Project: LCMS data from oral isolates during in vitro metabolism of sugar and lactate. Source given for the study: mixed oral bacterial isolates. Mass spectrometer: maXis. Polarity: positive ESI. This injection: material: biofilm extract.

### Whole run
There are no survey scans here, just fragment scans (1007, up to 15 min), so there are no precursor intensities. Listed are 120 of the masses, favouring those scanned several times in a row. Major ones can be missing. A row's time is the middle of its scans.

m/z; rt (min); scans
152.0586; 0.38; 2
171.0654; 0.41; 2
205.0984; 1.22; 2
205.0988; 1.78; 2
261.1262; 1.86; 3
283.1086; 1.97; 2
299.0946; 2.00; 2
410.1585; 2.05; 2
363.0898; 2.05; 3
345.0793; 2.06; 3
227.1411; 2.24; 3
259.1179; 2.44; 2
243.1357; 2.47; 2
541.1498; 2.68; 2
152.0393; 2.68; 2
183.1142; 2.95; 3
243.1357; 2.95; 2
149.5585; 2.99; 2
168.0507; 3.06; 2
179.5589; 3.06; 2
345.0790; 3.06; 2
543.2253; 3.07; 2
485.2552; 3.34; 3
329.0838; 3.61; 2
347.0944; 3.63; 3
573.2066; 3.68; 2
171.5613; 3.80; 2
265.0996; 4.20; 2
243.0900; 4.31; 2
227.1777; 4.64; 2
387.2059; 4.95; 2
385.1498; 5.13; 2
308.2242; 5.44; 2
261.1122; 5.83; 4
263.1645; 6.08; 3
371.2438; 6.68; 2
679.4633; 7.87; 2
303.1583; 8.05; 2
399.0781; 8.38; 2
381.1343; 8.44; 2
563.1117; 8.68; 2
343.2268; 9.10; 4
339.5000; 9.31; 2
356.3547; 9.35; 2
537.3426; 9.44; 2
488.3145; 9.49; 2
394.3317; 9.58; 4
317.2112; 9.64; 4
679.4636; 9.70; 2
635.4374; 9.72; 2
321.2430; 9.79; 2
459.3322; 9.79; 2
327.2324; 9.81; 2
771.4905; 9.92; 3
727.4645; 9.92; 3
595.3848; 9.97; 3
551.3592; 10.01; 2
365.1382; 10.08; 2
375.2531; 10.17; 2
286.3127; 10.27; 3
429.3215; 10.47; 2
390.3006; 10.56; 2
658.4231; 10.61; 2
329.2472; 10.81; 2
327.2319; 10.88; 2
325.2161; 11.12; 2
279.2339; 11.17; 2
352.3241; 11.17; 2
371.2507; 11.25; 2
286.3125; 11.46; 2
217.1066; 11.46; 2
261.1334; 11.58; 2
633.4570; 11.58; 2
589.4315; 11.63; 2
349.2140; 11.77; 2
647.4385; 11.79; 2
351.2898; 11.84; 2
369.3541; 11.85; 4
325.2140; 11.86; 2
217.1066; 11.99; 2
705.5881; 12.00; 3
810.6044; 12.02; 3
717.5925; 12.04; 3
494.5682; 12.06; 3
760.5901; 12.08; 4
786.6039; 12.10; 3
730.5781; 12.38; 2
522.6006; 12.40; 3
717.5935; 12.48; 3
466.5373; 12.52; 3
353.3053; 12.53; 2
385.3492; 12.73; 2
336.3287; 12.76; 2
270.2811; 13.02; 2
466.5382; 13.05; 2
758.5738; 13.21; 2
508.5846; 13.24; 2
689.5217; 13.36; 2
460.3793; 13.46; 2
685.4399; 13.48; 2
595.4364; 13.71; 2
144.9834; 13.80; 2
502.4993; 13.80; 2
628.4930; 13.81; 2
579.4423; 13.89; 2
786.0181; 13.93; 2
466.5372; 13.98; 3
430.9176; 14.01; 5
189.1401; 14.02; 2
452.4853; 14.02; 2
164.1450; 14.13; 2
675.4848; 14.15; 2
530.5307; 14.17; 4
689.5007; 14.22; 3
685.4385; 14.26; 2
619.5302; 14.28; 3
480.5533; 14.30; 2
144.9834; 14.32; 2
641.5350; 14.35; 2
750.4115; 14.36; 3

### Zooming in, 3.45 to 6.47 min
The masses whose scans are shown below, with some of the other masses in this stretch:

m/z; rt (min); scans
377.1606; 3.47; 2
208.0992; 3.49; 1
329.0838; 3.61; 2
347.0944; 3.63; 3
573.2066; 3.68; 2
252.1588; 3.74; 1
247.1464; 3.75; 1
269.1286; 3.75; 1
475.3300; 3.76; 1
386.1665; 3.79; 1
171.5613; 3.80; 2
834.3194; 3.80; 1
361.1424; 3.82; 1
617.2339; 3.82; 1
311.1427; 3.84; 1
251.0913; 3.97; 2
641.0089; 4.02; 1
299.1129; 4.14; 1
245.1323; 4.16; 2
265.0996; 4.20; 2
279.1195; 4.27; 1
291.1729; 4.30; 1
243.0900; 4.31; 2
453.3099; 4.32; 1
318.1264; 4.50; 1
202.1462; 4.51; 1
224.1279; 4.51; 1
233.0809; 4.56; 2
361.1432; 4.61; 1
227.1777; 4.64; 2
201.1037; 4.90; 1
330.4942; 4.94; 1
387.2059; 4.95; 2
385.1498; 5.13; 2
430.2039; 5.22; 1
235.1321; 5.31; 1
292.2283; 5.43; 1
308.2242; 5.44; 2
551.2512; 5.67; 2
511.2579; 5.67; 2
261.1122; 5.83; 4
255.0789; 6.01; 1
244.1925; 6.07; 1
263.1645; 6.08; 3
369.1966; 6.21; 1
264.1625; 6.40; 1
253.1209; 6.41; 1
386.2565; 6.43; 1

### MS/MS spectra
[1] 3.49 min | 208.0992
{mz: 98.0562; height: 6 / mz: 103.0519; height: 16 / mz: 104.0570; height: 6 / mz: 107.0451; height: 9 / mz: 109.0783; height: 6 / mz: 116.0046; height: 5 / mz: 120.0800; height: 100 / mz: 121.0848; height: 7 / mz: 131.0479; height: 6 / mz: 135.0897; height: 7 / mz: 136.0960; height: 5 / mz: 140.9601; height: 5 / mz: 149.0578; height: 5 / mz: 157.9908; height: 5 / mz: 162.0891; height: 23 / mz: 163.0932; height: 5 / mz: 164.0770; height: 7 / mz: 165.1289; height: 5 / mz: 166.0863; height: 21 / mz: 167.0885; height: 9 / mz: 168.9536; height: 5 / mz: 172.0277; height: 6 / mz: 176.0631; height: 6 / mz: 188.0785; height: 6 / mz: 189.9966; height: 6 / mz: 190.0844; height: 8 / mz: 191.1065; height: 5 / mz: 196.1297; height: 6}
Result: Likely formula C11H13NO3 ([M+H]+, ion C11H14NO3+). Estimated probability 0.98.
Candidates for C11H13NO3 [M+H]+, with the chance of each: 0.34 N-acetylphenylalanine, CC(=O)NC(Cc1ccccc1)C(=O)O; 0.66 other
Annotated peaks: 190.0844 C11H12NO2+ loss of H2O; 166.0863 C9H12NO2+ loss of C2H2O; 162.0891 C10H12NO+ loss of CH2O2; 149.0578 C9H9O2+ loss of C2H5NO; 131.0479 C9H7O+ loss of C2H7NO2; 120.0800 C8H10N+ loss of C3H4O3

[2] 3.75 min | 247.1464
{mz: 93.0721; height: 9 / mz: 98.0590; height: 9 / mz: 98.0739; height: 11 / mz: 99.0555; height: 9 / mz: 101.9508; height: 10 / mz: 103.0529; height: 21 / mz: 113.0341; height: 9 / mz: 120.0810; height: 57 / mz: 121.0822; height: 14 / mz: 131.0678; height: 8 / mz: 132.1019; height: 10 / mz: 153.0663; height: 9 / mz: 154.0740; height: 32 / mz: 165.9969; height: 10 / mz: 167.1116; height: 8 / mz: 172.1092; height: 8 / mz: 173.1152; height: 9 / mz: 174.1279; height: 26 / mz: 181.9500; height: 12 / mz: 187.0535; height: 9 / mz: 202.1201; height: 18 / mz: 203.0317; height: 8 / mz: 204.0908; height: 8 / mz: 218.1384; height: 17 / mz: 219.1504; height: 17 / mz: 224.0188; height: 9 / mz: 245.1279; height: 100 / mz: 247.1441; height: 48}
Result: Tentative composition C14H19N2O2+. This scan alone may not settle the call. Estimated probability 0.90.
Annotated peaks: 247.1441 precursor; 219.1504 C13H19N2O+ loss of CO; 202.1201 C13H16NO+ loss of CH3NO; 174.1279 C12H16N+ loss of C2H3NO2; 153.0663 C7H9N2O2+ loss of C7H10; 132.1019 C6H14NO2+; 120.0810 C8H10N+; 113.0341 C4H5N2O2+; 103.0529 C8H7+; 99.0555 C4H7N2O+; 98.0590 C5H8NO+

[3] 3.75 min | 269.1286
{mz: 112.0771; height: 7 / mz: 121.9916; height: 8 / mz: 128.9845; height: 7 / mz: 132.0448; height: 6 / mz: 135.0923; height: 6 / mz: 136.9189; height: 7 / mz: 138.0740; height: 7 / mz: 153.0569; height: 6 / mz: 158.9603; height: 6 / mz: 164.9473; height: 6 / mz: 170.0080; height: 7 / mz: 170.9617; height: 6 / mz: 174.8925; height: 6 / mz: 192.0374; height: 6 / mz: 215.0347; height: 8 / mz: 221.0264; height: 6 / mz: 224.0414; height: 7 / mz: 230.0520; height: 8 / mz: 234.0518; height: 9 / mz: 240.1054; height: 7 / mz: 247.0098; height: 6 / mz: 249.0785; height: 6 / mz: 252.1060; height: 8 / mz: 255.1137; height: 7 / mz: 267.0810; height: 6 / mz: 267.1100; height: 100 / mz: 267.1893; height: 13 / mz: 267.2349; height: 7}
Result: Composition C14H18N2NaO2+; not identified further. Another ion of the same compound would help confirm this.

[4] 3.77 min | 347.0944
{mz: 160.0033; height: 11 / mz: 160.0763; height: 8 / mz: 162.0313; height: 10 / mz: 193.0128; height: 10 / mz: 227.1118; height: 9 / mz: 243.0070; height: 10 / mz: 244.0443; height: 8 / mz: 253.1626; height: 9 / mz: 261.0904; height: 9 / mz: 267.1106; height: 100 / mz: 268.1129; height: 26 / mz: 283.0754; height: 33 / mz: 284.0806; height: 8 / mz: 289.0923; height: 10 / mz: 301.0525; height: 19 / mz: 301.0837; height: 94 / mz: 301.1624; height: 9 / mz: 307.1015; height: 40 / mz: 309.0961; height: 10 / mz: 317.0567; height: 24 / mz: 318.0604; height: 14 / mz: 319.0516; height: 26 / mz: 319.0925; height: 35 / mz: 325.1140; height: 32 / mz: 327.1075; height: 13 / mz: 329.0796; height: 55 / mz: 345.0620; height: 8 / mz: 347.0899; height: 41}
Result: Tentative composition C21H15O5+. This scan alone may not settle the call. Much of the strong signal is not assigned to this ion.

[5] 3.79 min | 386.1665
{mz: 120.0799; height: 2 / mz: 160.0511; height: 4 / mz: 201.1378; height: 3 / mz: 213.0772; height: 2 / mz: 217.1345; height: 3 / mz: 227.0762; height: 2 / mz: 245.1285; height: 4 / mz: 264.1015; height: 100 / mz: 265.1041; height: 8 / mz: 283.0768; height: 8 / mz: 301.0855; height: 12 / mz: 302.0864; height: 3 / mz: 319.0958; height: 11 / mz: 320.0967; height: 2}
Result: Unknown.

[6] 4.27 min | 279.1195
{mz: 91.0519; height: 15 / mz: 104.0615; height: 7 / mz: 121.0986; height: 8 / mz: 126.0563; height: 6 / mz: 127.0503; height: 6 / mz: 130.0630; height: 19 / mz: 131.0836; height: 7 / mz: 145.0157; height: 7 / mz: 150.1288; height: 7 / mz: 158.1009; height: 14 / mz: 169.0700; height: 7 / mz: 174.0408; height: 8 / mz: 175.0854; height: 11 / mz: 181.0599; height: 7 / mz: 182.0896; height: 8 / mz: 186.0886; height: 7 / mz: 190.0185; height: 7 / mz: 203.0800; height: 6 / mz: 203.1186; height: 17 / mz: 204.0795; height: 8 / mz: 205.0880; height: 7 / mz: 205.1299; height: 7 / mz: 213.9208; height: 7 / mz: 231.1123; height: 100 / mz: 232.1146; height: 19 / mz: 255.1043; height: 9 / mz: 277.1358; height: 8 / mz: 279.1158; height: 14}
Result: Precursor loses CH4S to 231.1123. By mass alone: 150.1288 C10H16N+, 126.0563 C6H8NO2+.

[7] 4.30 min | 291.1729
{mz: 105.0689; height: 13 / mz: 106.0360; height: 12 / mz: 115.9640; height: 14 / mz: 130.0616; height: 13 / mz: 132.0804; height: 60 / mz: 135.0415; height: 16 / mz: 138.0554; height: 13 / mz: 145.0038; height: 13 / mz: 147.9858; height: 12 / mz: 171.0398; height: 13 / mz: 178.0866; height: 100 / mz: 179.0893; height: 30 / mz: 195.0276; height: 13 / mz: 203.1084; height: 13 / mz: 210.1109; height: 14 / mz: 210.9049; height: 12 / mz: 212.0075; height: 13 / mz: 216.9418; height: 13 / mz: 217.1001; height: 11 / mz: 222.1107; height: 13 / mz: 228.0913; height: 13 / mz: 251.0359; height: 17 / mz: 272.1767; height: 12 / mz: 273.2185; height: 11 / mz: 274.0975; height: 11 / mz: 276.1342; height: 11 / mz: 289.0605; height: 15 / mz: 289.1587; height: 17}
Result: Formula candidates: C16H23N2O3+ 0.08.

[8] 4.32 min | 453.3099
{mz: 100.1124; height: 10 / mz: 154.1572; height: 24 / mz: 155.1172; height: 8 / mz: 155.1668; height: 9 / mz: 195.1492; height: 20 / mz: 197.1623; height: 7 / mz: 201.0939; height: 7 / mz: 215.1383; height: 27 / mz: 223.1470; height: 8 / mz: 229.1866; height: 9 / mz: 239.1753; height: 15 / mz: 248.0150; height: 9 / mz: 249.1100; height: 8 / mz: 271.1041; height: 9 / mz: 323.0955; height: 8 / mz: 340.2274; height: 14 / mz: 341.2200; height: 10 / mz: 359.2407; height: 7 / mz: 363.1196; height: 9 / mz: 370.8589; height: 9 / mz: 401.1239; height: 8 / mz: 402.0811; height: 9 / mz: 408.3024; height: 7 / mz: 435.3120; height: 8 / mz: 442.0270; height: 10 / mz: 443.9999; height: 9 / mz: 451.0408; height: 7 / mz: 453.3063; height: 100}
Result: By mass alone: 154.1572 C10H20N+, 100.1124 C6H14N+.

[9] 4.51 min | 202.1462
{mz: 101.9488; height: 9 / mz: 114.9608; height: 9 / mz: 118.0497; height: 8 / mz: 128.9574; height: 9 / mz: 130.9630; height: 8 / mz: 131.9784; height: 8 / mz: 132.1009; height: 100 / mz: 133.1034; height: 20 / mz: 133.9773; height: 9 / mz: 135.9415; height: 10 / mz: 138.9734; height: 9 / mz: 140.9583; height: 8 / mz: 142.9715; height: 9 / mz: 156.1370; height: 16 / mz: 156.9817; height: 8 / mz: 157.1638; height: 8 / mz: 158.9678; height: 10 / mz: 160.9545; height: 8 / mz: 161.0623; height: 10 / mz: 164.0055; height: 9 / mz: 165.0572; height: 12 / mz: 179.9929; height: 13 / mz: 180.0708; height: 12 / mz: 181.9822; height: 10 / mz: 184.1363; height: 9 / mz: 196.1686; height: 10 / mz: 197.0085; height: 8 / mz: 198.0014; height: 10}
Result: Likely formula C10H19NO3 ([M+H]+, ion C10H20NO3+). Estimated probability 0.75.
Annotated peaks: 156.1370 C9H18NO+ loss of CH2O2; 132.1009 C6H14NO2+ loss of C4H6O; 118.0497 C4H8NO3+ loss of C6H12

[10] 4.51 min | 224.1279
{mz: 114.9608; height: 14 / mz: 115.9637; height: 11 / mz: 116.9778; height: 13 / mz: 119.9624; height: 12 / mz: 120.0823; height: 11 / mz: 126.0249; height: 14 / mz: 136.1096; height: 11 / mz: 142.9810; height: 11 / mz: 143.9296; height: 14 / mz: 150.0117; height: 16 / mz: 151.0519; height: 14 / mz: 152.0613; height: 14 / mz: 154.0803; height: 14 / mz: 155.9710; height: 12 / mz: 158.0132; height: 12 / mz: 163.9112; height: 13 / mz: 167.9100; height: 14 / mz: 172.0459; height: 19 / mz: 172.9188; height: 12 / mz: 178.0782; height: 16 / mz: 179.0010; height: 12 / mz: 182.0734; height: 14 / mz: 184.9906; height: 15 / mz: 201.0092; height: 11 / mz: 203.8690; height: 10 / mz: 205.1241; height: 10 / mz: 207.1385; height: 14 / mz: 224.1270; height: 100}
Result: Comes out with scan 9, and the two masses fit one molecule, C10H19NO3, as [M+H]+ there and [M+Na]+ here. The ion is then C10H19NNaO3+.

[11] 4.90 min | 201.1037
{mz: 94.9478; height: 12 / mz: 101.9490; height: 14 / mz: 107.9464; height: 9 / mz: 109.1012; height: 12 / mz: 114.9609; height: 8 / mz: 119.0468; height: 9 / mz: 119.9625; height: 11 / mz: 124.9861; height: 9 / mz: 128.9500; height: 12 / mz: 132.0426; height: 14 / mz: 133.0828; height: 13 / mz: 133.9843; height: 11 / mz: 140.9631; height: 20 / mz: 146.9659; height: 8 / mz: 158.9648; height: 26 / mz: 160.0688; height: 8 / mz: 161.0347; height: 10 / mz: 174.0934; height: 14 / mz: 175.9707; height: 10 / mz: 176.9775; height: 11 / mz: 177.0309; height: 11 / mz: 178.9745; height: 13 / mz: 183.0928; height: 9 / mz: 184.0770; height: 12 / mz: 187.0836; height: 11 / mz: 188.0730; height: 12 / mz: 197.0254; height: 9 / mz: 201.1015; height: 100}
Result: Precursor loses NH3 to 184.0770, H2O to 183.0928.

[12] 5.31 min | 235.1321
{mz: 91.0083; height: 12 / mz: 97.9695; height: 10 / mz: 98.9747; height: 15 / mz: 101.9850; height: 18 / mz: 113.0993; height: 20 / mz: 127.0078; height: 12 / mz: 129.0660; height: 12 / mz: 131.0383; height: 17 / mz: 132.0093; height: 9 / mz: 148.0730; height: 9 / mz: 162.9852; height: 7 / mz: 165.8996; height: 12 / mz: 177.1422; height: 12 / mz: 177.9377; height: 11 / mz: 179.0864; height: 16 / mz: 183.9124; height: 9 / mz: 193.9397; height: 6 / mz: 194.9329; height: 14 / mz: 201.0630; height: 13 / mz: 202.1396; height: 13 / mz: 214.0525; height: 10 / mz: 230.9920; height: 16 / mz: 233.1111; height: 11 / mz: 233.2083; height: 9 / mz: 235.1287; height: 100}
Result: Tentative composition C12H20NaO3+. Another ion of the same compound would help confirm this. Much of the strong signal is not assigned to this ion.

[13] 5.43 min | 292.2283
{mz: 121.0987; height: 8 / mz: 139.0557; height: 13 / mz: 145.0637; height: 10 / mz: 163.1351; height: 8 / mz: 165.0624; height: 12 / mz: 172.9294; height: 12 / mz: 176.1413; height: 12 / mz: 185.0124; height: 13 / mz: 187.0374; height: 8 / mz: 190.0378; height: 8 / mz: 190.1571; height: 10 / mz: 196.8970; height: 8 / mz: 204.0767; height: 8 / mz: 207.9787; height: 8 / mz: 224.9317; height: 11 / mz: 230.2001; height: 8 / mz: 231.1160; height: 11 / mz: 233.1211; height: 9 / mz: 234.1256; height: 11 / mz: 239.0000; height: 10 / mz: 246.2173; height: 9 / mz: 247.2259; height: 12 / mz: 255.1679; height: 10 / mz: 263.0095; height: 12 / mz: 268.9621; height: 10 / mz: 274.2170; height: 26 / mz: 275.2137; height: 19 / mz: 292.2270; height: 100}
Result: Composition C18H30NO2+; not identified further.

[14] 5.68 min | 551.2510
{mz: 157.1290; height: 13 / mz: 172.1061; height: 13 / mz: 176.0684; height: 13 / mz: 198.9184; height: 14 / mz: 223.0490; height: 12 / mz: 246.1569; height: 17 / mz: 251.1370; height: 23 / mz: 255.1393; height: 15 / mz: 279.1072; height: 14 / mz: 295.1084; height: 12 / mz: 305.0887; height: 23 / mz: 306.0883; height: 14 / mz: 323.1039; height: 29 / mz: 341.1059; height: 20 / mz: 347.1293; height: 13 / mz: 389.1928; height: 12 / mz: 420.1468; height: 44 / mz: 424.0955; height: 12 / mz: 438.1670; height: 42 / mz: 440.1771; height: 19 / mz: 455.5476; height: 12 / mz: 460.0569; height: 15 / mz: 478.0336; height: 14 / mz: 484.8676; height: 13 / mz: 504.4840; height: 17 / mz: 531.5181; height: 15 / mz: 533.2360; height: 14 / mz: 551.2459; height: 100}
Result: Precursor loses H2O to 533.2360, C6H10O5 to 389.1928.

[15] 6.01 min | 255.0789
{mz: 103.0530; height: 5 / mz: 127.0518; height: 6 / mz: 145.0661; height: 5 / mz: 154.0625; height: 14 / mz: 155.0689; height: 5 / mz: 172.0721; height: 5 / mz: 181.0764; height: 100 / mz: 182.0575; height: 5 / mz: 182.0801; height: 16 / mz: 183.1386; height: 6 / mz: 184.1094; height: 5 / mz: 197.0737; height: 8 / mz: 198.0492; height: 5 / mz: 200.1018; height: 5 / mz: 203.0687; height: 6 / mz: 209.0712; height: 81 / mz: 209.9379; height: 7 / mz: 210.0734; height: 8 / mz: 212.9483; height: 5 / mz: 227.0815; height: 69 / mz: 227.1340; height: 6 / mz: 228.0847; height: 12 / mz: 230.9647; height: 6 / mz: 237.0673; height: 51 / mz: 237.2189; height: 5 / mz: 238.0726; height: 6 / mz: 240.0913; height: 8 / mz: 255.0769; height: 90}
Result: Likely formula C14H10N2O3 ([M+H]+, ion C14H11N2O3+). Estimated probability 0.94.
Candidates for C14H10N2O3 [M+H]+, with the chance of each: 0.09 9H-Pyrido(3,4-b)indole-3-carboxylic acid, 1-acetyl-, CC(=O)c1nc(C(=O)O)cc2c1[nH]c1ccccc12; 0.08 O=C(O)c1cc2c([nH]c3ccccc32)c(C=CO)n1 (in silico); 0.83 other
Annotated peaks: 255.0769 precursor; 237.0673 C14H9N2O2+ loss of H2O; 227.0815 C13H11N2O2+ loss of CO; 209.0712 C13H9N2O+ loss of CH2O2; 182.0575 C12H8NO+ loss of C2H3NO2; 181.0764 C12H9N2+ loss of C2H2O3; 145.0661 C10H9O+; 103.0530 C8H7+

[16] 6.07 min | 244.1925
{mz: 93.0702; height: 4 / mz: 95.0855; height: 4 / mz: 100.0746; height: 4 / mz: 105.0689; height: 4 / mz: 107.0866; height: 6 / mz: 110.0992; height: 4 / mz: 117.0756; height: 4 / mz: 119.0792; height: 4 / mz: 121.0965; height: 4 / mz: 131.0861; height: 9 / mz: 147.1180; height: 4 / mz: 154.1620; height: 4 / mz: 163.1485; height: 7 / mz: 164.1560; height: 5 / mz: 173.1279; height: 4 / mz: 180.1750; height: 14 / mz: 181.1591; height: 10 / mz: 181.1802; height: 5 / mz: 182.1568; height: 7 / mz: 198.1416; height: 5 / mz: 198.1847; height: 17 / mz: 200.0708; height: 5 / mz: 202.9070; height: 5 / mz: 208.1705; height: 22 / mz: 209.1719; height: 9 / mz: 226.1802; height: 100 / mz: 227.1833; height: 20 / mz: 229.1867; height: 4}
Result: Likely formula C13H25NO3 ([M+H]+, ion C13H26NO3+). Estimated probability 0.81.
Annotated peaks: 226.1802 C13H24NO2+ loss of H2O; 208.1705 C13H22NO+ loss of 2 H2O; 198.1847 C12H24NO+ loss of CH2O2; 181.1591 C12H21O+ loss of CH5NO2; 180.1750 C12H22N+ loss of CH2O2 + H2O; 163.1485 C12H19+; 147.1180 C11H15+; 131.0861 C10H11+; 107.0866 C8H11+; 100.0746 C5H10NO+; 93.0702 C7H9+

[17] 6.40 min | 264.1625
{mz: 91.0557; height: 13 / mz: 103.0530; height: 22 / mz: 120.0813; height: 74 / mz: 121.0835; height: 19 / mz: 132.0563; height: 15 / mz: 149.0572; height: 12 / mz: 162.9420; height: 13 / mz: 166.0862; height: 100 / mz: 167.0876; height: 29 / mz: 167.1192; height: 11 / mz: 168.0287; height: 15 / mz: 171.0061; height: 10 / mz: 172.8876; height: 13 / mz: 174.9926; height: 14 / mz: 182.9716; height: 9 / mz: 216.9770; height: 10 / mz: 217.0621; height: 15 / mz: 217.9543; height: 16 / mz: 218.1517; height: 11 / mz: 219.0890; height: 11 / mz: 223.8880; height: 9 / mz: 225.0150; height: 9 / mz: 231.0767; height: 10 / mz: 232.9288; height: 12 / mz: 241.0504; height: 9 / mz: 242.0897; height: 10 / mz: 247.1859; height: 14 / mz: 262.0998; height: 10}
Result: Tentatively Phe-C6:0, CCCCCC(=O)NC(Cc1ccccc1)C(=O)O or a related isomer (C15H21NO3, [M+H]+). Estimated probability 0.65.
Candidates for C15H21NO3 [M+H]+, with the chance of each: 0.31 Phe-C6:0, CCCCCC(=O)NC(Cc1ccccc1)C(=O)O; 0.16 2-(4-methylpentanoylamino)-3-phenylpropanoic acid, CC(C)CCC(=O)NC(Cc1ccccc1)C(=O)O; 0.53 other
Annotated peaks: 218.1517 C14H20NO+ loss of CH2O2; 166.0862 C9H12NO2+ loss of C6H10O; 120.0813 C8H10N+; 103.0530 C8H7+; 91.0557 C7H7+

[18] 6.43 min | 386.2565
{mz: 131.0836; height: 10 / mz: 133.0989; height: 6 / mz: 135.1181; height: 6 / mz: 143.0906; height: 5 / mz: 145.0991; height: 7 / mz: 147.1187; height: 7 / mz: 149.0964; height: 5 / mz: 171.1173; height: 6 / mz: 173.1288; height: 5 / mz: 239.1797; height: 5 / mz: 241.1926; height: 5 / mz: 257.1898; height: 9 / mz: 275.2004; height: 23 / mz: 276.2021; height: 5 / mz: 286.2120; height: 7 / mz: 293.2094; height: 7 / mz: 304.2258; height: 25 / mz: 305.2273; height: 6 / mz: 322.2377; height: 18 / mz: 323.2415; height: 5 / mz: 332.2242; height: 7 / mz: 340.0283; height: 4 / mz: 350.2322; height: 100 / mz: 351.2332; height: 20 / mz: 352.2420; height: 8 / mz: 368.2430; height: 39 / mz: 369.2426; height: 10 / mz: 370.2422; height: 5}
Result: Likely formula C20H35NO6 ([M+H]+, ion C20H36NO6+). Estimated probability 0.96.
Annotated peaks: 368.2430 C20H34NO5+ loss of H2O; 350.2322 C20H32NO4+ loss of 2 H2O; 332.2242 C20H30NO3+ loss of 3 H2O; 322.2377 C19H32NO3+ loss of CH2O2 + H2O; 304.2258 C19H30NO2+; 293.2094 C18H29O3+ loss of C2H7NO3; 275.2004 C18H27O2+; 257.1898 C18H25O+; 241.1926 C18H25+; 239.1797 C18H23+; 171.1173 C13H15+; 149.0964 C10H13O+; 145.0991 C11H13+; 135.1181 C10H15+; 131.0836 C10H11+

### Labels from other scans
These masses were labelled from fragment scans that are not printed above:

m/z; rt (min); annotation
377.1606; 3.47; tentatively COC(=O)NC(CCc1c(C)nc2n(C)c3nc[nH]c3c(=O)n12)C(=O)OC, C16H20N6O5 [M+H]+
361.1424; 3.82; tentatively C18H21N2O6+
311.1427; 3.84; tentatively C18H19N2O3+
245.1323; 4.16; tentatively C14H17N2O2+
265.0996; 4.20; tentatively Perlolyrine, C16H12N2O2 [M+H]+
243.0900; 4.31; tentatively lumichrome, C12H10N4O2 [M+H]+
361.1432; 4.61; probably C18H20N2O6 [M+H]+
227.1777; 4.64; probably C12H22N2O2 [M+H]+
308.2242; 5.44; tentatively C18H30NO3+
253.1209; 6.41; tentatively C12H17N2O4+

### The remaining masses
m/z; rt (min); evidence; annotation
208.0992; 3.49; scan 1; probably C11H13NO3 [M+H]+
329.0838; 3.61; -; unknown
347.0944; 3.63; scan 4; tentatively C21H15O5+ (the spectrum may be mixed)
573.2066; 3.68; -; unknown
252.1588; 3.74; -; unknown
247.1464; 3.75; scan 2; tentatively C14H19N2O2+
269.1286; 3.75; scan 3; probably C14H18N2NaO2+
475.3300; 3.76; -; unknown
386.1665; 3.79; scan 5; unknown
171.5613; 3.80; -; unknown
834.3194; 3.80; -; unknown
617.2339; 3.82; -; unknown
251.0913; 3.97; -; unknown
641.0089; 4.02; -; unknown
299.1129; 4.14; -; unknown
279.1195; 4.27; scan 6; unknown
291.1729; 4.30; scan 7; unknown
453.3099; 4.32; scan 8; unknown
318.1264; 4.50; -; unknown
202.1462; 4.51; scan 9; probably C10H19NO3 [M+H]+
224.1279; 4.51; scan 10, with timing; probably [M+Na]+ of the molecule that gives 202.1462 (C10H19NO3)
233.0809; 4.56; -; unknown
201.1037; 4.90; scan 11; unknown
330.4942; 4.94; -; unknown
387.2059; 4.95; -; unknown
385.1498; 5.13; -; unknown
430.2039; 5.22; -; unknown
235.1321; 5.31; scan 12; tentatively C12H20NaO3+ (the spectrum may be mixed)
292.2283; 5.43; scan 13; probably C18H30NO2+
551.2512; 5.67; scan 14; unknown
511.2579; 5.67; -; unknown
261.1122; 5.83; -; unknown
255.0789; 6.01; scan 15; probably C14H10N2O3 [M+H]+
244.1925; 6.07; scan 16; probably C13H25NO3 [M+H]+
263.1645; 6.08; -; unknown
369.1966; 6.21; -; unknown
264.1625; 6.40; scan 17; tentatively Phe-C6:0 or an isomer, C15H21NO3 [M+H]+
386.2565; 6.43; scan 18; probably C20H35NO6 [M+H]+

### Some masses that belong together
- At 4.51 min, 2 masses probably come from one molecule, C10H19NO3: 202.1462 [M+H]+ and 224.1279 [M+Na]+.